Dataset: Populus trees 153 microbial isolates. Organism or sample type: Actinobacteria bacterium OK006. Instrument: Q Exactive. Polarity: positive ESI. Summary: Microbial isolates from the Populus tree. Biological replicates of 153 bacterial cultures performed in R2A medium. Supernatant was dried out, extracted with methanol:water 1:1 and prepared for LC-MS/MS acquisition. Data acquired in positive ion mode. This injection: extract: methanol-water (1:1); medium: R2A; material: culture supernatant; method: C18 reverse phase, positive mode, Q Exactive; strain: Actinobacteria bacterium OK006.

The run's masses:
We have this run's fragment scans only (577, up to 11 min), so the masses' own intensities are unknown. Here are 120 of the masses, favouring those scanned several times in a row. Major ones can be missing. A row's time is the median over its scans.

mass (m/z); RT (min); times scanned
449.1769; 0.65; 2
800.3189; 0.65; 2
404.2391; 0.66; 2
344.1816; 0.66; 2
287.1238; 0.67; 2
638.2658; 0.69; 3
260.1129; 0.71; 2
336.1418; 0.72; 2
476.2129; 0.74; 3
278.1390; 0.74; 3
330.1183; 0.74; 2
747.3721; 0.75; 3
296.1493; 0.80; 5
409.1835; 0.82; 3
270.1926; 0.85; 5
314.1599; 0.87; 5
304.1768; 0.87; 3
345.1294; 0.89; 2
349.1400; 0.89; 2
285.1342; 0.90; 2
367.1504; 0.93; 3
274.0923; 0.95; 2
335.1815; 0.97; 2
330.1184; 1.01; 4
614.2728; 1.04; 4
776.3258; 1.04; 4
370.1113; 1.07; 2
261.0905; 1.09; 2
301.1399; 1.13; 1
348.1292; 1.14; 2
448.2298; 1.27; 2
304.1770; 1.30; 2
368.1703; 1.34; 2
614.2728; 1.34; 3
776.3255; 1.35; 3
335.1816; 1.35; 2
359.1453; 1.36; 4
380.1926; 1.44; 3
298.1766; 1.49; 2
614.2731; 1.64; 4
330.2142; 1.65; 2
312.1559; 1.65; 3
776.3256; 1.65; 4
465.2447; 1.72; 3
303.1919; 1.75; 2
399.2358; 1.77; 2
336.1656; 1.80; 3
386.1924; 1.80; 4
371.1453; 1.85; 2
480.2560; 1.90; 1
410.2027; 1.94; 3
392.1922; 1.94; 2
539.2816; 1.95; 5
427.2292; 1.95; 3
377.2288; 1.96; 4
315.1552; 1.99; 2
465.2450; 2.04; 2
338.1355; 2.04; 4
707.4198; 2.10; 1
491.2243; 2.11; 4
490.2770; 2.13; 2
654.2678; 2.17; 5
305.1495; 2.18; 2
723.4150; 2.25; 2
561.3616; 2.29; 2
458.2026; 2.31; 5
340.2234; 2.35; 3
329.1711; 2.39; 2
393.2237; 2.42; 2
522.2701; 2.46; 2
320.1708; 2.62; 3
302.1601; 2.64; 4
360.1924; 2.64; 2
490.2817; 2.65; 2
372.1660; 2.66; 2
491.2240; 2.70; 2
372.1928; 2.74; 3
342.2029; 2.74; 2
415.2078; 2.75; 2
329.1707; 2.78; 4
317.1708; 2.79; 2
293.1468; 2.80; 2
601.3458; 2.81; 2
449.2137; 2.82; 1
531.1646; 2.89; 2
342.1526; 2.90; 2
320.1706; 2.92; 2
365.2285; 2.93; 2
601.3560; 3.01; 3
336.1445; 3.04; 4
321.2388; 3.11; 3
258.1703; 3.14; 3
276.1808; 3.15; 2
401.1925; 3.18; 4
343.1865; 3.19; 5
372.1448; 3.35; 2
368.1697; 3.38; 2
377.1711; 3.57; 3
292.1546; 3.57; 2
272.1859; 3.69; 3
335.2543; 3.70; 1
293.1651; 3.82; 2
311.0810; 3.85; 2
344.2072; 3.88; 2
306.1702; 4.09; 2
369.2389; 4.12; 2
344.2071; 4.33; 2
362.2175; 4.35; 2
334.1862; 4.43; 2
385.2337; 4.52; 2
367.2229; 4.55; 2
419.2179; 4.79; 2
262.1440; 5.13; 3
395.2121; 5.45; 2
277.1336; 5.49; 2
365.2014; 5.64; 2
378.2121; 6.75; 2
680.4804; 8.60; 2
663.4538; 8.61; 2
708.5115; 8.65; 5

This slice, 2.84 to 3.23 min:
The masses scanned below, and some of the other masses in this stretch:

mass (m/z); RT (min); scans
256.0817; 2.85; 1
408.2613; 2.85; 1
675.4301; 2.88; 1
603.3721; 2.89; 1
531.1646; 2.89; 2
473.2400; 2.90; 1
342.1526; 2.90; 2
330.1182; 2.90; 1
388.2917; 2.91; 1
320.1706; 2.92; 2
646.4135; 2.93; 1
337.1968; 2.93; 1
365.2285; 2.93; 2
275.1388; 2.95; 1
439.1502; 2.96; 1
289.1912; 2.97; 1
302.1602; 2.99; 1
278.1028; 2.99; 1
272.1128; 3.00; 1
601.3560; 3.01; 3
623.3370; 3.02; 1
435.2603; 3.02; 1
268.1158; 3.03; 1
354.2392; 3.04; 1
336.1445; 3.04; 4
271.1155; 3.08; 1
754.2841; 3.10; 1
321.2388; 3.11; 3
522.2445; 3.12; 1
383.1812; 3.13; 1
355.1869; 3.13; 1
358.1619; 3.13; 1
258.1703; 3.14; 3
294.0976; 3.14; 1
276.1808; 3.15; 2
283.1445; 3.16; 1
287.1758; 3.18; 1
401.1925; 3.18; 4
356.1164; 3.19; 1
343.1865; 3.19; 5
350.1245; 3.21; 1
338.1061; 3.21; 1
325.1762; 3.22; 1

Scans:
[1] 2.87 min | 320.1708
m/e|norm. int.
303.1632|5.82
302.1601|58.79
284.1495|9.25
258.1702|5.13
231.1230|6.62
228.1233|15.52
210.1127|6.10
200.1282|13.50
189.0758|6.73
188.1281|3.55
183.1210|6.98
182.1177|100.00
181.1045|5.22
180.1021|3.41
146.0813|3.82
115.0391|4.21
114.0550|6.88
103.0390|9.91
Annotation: Peaks explained: 302.1601 C14H24NO6+, 228.1233 C11H18NO4+, 200.1282 C10H18NO3+, 182.1177 C10H16NO2+. Ion C14H26NO7+, likely [M+H]+ of C14H25NO7; structure open. Likely class: Carboxylic acids and derivatives.

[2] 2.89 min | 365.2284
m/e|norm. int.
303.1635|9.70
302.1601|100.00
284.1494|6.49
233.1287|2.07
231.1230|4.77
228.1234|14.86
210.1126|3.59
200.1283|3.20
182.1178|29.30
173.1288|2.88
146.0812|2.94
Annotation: Peaks explained: 302.1601 C14H24NO6+, 284.1494 C14H22NO5+, 231.1230 C11H19O5+, 182.1178 C10H16NO2+. Tentative composition C16H33N2O7+.

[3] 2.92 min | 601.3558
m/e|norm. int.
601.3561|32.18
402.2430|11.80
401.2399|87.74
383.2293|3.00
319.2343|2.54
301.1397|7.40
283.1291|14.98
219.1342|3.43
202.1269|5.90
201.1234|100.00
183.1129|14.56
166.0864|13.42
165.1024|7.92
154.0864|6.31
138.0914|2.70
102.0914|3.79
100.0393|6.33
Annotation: Fragments: 401.2399 C18H33N4O6+, 283.1291 C13H19N2O5+, 201.1234 C9H17N2O3+, 183.1129 C9H15N2O2+. deferrioxamine E, C27H48N6O9, [M+H]+, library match (level 2). SMILES N1(O)CCCCCNC(=O)CCC(=O)N(O)CCCCCNC(=O)CCC(=O)N(O)CCCCCNC(=O)CCC1=O. (Phenylpropanoids and polyketides > Macrolactams)

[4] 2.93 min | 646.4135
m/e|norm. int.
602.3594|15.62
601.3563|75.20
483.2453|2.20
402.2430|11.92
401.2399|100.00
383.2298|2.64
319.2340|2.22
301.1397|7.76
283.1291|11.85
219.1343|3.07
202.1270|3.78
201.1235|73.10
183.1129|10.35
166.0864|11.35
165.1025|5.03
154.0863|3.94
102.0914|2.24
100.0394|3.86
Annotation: Precursor loses C2H7N to 601.3563. Ion C29H56N7O9+, likely [M+H]+ of C29H55N7O9; structure open.

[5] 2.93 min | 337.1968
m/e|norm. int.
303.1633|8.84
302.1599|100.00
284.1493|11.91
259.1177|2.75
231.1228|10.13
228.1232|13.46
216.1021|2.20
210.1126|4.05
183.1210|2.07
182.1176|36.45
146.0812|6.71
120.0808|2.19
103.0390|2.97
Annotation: Elutes with scan 1, and together they fit one molecule, C14H25NO7, as [M+H]+ there and [M+NH4]+ here. So this ion is probably C14H29N2O7+.

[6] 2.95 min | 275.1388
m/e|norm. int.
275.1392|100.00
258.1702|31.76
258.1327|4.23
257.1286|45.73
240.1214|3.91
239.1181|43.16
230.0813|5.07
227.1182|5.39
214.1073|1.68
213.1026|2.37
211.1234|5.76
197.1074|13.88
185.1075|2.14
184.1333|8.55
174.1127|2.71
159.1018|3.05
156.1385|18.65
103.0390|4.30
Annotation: Precursor loses H2O to 257.1286, 2 H2O to 239.1181, C2H7N to 230.0813, CH2O2 + H2O to 211.1234. Fragments: 257.1286 C15H17N2O2+, 239.1181 C15H15N2O+, 230.0813 C13H12NO3+, 227.1182 C14H15N2O+, 211.1234 C14H15N2+, 197.1074 C13H13N2+. Ion C15H19N2O3+, likely [M+H]+ of C15H18N2O3; structure open.

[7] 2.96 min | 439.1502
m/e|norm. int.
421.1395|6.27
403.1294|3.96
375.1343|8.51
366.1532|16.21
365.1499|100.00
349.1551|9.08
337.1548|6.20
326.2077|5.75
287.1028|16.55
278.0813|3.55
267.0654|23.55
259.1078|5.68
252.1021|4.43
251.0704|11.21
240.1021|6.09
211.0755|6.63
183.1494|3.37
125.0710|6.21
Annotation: Assigned ions: 365.1499 C21H21N2O4+, 287.1028 C15H15N2O4+, 267.0654 C16H11O4+, 251.0704 C16H11O3+. Ion C23H23N2O7+, likely [M+H]+ of C23H22N2O7; structure open.

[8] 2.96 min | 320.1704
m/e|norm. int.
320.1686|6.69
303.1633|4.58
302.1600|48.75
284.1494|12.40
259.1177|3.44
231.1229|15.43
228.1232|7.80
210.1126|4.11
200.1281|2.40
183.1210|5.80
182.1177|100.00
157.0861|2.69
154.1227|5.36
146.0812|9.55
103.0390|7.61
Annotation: Fragments: 302.1600 C14H24NO6+, 284.1494 C14H22NO5+, 231.1229 C11H19O5+, 228.1232 C11H18NO4+, 182.1177 C10H16NO2+, 146.0812 C6H12NO3+. Ion C14H26NO7+, likely [M+H]+ of C14H25NO7; structure open. Likely class: Carboxylic acids and derivatives.

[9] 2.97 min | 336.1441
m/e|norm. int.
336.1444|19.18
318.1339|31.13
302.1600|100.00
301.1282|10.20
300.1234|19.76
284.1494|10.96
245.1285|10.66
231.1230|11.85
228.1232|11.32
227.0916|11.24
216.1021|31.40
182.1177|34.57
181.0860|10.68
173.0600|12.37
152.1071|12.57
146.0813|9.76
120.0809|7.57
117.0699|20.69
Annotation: Precursor loses H2O to 318.1339, 2 H2O to 300.1234. Fragment formulas: 318.1339 C17H20NO5+, 300.1234 C17H18NO4+, 216.1021 C13H14NO2+, 182.1177 C10H16NO2+, 152.1071 C9H14NO+, 117.0699 C9H9+. Ion C17H22NO6+, likely [M+H]+ of C17H21NO6; structure open.

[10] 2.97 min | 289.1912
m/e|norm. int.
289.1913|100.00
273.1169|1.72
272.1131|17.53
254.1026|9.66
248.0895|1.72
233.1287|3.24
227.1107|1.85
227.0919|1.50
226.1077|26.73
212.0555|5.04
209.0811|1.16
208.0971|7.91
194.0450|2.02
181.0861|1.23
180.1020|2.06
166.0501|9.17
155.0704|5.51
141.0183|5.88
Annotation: Precursor loses C4H8 to 233.1287. Formula: undetermined. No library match.

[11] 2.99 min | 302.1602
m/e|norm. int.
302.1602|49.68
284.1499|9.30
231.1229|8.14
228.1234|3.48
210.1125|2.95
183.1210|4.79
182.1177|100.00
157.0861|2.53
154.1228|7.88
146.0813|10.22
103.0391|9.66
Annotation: Elutes with scan 1, and together they fit one molecule, C14H25NO7, as [M+H]+ there and [M+H-H2O]+ here. The ion is then C14H24NO6+.

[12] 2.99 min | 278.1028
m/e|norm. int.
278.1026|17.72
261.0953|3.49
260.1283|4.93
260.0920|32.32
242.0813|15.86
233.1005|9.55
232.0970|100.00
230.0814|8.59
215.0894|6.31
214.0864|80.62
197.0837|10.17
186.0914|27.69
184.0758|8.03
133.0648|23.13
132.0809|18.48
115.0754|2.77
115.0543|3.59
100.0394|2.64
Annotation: Fragments: 232.0970 C13H14NO3+, 214.0864 C13H12NO2+. Ion C14H16NO5+, likely [M+H]+ of C14H15NO5; structure open.

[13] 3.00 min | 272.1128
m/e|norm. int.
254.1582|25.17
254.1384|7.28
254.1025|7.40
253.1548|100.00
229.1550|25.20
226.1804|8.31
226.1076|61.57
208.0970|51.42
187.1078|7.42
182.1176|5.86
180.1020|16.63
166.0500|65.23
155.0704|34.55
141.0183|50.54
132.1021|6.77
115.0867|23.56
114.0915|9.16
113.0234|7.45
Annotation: Precursor loses CH2O2 to 226.1076, CH2O2 + H2O to 208.0970. Fragments: 226.1076 C11H16NO4+, 166.0500 C8H8NO3+. Ion C12H18NO6+, likely [M+H]+ of C12H17NO6; structure open. Likely class: Carboxylic acids and derivatives.

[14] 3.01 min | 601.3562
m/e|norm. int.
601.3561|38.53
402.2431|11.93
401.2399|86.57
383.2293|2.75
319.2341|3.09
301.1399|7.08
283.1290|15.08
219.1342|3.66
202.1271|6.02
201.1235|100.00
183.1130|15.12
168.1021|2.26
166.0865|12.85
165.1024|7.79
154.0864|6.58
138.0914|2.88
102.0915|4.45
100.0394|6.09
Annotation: Fragments: 401.2399 C18H33N4O6+, 283.1290 C13H19N2O5+, 201.1235 C9H17N2O3+, 183.1130 C9H15N2O2+, 166.0865 C9H12NO2+, 165.1024 C9H13N2O+. Putatively deferrioxamine E (C27H48N6O9, [M+H]+): O=C1CCC(=O)N(O)CCCCCNC(=O)CCC(=O)N(O)CCCCCNC(=O)CCC(=O)N(O)CCCCCN1. Compound class: Phenylpropanoids and polyketides / Macrolactams.

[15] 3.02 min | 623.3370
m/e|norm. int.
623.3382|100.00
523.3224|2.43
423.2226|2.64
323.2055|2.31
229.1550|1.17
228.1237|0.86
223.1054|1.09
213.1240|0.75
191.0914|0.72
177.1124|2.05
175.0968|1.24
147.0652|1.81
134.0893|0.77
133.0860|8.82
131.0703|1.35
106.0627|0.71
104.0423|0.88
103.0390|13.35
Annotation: Appears at about the same time as scan 3, and the two masses fit one molecule, C27H48N6O9, as [M+H]+ there and [M+Na]+ here. That would make the ion C27H48N6NaO9+.
Chance of each structure for C27H48N6O9 [M+Na]+:
deferrioxamine E, O=C1CCC(O)=NCCCCCN(O)C(=O)CCC(O)=NCCCCCN(O)C(=O)CCC(O)=NCCCCCN1O 0.24
other 0.76

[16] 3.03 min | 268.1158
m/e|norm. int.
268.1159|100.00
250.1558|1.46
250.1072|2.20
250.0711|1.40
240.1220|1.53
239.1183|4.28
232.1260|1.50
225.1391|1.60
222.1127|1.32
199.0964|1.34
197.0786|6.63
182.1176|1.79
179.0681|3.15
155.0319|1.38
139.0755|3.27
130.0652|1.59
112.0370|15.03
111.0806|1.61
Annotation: Assigned ions: 197.0786 C8H14NaO4+, 139.0755 C8H11O2+, 112.0370 C3H7NNaO2+. Ion C11H19NNaO5+, likely [M+Na]+ of C11H19NO5; structure open. Likely class: Carboxylic acids and derivatives.

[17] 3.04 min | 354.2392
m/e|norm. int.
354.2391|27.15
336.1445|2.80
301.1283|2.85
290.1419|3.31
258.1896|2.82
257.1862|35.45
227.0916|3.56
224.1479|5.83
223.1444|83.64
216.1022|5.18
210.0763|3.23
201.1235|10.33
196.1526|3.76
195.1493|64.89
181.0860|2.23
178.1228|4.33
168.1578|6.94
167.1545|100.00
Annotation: Peaks explained: 257.1862 C13H25N2O3+, 223.1444 C12H19N2O2+, 201.1235 C9H17N2O3+, 195.1493 C11H19N2O+, 178.1228 C11H16NO+, 167.1545 C10H19N2+. Ion C18H32N3O4+, likely [M+H]+ of C18H31N3O4; structure open. Likely class: Carboxylic acids and derivatives.

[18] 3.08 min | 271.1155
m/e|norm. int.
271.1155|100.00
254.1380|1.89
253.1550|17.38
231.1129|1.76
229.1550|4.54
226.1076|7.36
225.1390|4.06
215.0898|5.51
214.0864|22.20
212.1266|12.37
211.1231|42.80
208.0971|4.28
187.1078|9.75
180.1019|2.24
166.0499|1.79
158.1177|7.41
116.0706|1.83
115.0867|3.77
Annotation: Fragments with one fitting formula: 115.0867 C5H11N2O+. Formula: undetermined. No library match.

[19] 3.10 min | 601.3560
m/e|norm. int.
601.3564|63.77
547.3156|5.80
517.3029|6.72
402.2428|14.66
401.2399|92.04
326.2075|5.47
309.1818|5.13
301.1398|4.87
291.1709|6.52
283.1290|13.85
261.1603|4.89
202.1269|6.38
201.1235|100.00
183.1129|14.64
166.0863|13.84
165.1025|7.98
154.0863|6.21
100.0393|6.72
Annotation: Fragment formulas: 401.2399 C18H33N4O6+, 283.1290 C13H19N2O5+, 201.1235 C9H17N2O3+, 183.1129 C9H15N2O2+, 166.0863 C9H12NO2+, 165.1025 C9H13N2O+. Level 3: C27H48N6O9 | [M+H]+ | deferrioxamine E or isomer | O=C1CCC(=O)N(O)CCCCCNC(=O)CCC(=O)N(O)CCCCCNC(=O)CCC(=O)N(O)CCCCCN1. Class: Macrolactams.

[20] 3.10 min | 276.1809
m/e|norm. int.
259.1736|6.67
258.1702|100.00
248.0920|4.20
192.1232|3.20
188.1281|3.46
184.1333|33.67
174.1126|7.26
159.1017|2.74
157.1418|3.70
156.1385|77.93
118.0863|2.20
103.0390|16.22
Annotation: Fragments: 258.1702 C13H24NO4+, 184.1333 C10H18NO2+, 174.1126 C8H16NO3+, 156.1385 C9H18NO+, 103.0390 C4H7O3+. Ion C13H26NO5+, likely [M+H]+ of C13H25NO5; structure open. Likely class: Carboxylic acids and derivatives.

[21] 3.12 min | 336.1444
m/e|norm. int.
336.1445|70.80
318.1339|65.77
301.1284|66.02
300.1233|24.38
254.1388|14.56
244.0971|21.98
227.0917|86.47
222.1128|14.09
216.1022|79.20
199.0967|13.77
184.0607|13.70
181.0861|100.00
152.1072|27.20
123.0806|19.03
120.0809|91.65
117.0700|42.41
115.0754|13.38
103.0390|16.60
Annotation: Fragment formulas: 227.0917 C11H15O5+, 216.1022 C13H14NO2+, 181.0861 C10H13O3+, 120.0809 C8H10N+. Composition C17H22NO6+; not identified further.

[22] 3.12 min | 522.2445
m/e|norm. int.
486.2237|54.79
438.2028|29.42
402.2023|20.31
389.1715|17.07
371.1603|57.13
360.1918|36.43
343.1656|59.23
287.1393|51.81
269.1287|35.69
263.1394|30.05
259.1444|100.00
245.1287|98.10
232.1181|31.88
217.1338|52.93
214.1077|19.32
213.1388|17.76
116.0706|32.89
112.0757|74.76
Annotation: Fragments: 259.1444 C15H19N2O2+, 245.1287 C14H17N2O2+. Ion C25H36N3O9+, likely [M+H]+ of C25H35N3O9; structure open.
Chance of each structure for C25H35N3O9 [M+H]+:
O=C(CN1CCCC1C(=O)NC(Cc1ccccc1)C(=O)N1CCCC1C(=O)O)C(O)C(O)C(O)CO (in silico) 0.16
other 0.84

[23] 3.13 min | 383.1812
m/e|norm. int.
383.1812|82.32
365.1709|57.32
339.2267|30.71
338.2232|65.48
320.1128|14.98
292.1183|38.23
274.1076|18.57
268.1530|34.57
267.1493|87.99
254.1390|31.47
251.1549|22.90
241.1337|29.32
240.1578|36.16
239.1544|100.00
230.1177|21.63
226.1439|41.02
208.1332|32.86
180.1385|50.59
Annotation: Precursor loses H2O to 365.1709, C3H9NO2 to 292.1183, C5H7NO3 to 254.1390. Peaks explained: 267.1493 C17H19N2O+, 239.1544 C16H19N2+. Tentative composition C18H27N2O7+.

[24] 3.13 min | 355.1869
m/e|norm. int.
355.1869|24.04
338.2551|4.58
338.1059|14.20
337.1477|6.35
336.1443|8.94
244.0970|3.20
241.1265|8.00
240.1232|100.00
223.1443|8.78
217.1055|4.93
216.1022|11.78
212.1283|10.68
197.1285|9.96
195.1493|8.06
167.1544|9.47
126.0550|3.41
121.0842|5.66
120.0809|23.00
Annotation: Peaks explained: 240.1232 C12H18NO4+, 120.0809 C8H10N+. Tentative composition C17H27N2O6+.

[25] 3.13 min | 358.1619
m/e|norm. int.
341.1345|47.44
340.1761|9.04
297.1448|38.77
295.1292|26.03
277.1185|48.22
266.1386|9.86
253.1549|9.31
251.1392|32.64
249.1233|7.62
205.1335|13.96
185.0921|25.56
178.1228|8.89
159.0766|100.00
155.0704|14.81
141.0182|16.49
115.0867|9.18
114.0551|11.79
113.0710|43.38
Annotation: Precursor loses NH3 to 341.1345. Formula candidates: C15H24N3O7+, score 0.67. Under C15H24N3O7+: assigned ions: 341.1345 C15H21N2O7+, 277.1185 C14H17N2O4+, 159.0766 C6H11N2O3+, 113.0710 C5H9N2O+. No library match.

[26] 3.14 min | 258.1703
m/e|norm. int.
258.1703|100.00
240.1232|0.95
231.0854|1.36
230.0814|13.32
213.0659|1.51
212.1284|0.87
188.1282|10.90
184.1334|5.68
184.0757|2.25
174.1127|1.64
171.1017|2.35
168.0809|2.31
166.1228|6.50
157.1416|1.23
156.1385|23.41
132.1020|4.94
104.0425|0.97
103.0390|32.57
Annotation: Elutes with scan 20, and together they fit one molecule, C13H25NO5, as [M+H]+ there and [M+H-H2O]+ here. So this ion is probably C13H24NO4+.

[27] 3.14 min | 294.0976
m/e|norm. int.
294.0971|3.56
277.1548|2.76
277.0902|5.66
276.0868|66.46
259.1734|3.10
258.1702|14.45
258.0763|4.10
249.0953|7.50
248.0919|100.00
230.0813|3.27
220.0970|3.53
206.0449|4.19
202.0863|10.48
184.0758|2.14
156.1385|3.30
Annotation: Peaks explained: 276.0868 C14H14NO5+, 258.0763 C14H12NO4+, 248.0919 C13H14NO4+, 206.0449 C10H8NO4+, 202.0863 C12H12NO2+. Ion C14H16NO6+, likely [M+H]+ of C14H15NO6; structure open.

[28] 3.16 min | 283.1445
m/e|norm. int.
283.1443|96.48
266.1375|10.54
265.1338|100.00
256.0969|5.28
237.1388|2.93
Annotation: Ion C17H19N2O2+, likely [M+H]+ of C17H18N2O2; structure open.
Chance of each structure for C17H18N2O2 [M+H]+:
Cc1ccc2c(=O)[nH]c(-c3ccc(C(C)(C)O)cc3)cn12 0.09
O=C(O)CCCCCc1nccc2c1[nH]c1ccccc12 (in silico) 0.04
other 0.87

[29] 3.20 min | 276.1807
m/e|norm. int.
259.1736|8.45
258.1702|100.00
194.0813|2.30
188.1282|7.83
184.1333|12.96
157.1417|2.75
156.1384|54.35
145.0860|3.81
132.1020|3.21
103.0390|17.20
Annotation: Fragment formulas: 258.1702 C13H24NO4+, 156.1384 C9H18NO+. Ion C13H26NO5+, likely [M+H]+ of C13H25NO5; structure open. Likely class: Carboxylic acids and derivatives.

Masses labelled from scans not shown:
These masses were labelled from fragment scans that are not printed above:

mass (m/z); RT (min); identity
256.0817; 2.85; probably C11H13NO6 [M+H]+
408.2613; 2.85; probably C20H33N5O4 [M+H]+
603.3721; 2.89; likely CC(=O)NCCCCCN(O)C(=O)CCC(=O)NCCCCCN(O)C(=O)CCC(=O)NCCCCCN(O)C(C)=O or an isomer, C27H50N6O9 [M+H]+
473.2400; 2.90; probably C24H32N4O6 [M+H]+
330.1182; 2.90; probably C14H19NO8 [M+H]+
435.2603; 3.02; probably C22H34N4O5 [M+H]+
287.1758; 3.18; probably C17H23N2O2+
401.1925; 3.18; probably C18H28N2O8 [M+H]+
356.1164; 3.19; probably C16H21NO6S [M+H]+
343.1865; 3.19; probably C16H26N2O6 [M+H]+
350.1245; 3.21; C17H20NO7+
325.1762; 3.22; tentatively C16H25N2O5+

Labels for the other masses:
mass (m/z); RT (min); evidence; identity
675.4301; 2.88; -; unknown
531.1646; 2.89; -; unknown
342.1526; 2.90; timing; probably [M+Na]+ of the molecule that gives 320.1706 (C14H25NO7)
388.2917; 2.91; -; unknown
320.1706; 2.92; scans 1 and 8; probably C14H25NO7 [M+H]+
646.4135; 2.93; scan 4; probably C29H55N7O9 [M+H]+
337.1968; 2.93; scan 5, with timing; probably [M+NH4]+ of the molecule that gives 320.1706 (C14H25NO7)
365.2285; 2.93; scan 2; tentatively C16H33N2O7+
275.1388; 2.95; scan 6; probably C15H18N2O3 [M+H]+
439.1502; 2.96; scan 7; probably C23H22N2O7 [M+H]+
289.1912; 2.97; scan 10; unknown
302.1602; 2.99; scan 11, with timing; probably [M+H-H2O]+ of the molecule that gives 320.1706 (C14H25NO7)
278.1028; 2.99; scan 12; probably C14H15NO5 [M+H]+
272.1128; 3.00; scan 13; probably C12H17NO6 [M+H]+
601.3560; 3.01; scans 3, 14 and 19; putatively deferrioxamine E, C27H48N6O9 [M+H]+
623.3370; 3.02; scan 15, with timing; probably [M+Na]+ of the molecule that gives 601.3560 (putatively deferrioxamine E)
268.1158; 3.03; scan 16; probably C11H19NO5 [M+Na]+
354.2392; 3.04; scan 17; probably C18H31N3O4 [M+H]+
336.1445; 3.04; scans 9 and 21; probably C17H21NO6 [M+H]+
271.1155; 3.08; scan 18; unknown
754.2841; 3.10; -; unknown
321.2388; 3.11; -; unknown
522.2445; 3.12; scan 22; probably C25H35N3O9 [M+H]+
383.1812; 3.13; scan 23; tentatively C18H27N2O7+
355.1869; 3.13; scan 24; tentatively C17H27N2O6+
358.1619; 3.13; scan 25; unknown
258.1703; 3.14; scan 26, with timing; probably [M+H-H2O]+ of the molecule that gives 276.1808 (C13H25NO5)
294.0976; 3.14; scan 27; probably C14H15NO6 [M+H]+
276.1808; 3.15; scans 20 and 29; probably C13H25NO5 [M+H]+
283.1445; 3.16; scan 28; probably C17H18N2O2 [M+H]+
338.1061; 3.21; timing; probably [M+H-H2O]+ of the molecule that gives 356.1164 (C16H21NO6S)

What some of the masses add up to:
- At 2.92 min, 4 masses probably come from one molecule, C14H25NO7: 320.1706 [M+H]+, 342.1526 [M+Na]+, 337.1968 [M+NH4]+ and 302.1602 [M+H-H2O]+.
- At 3.01 min, 2 masses probably come from one molecule, putatively deferrioxamine E (C27H48N6O9): 601.3560 [M+H]+ and 623.3370 [M+Na]+.
- At 3.15 min, 2 masses probably come from one molecule, C13H25NO5: 276.1808 [M+H]+ and 258.1703 [M+H-H2O]+.
- At 3.19 min, 2 masses probably come from one molecule, C16H21NO6S: 356.1164 [M+H]+ and 338.1061 [M+H-H2O]+.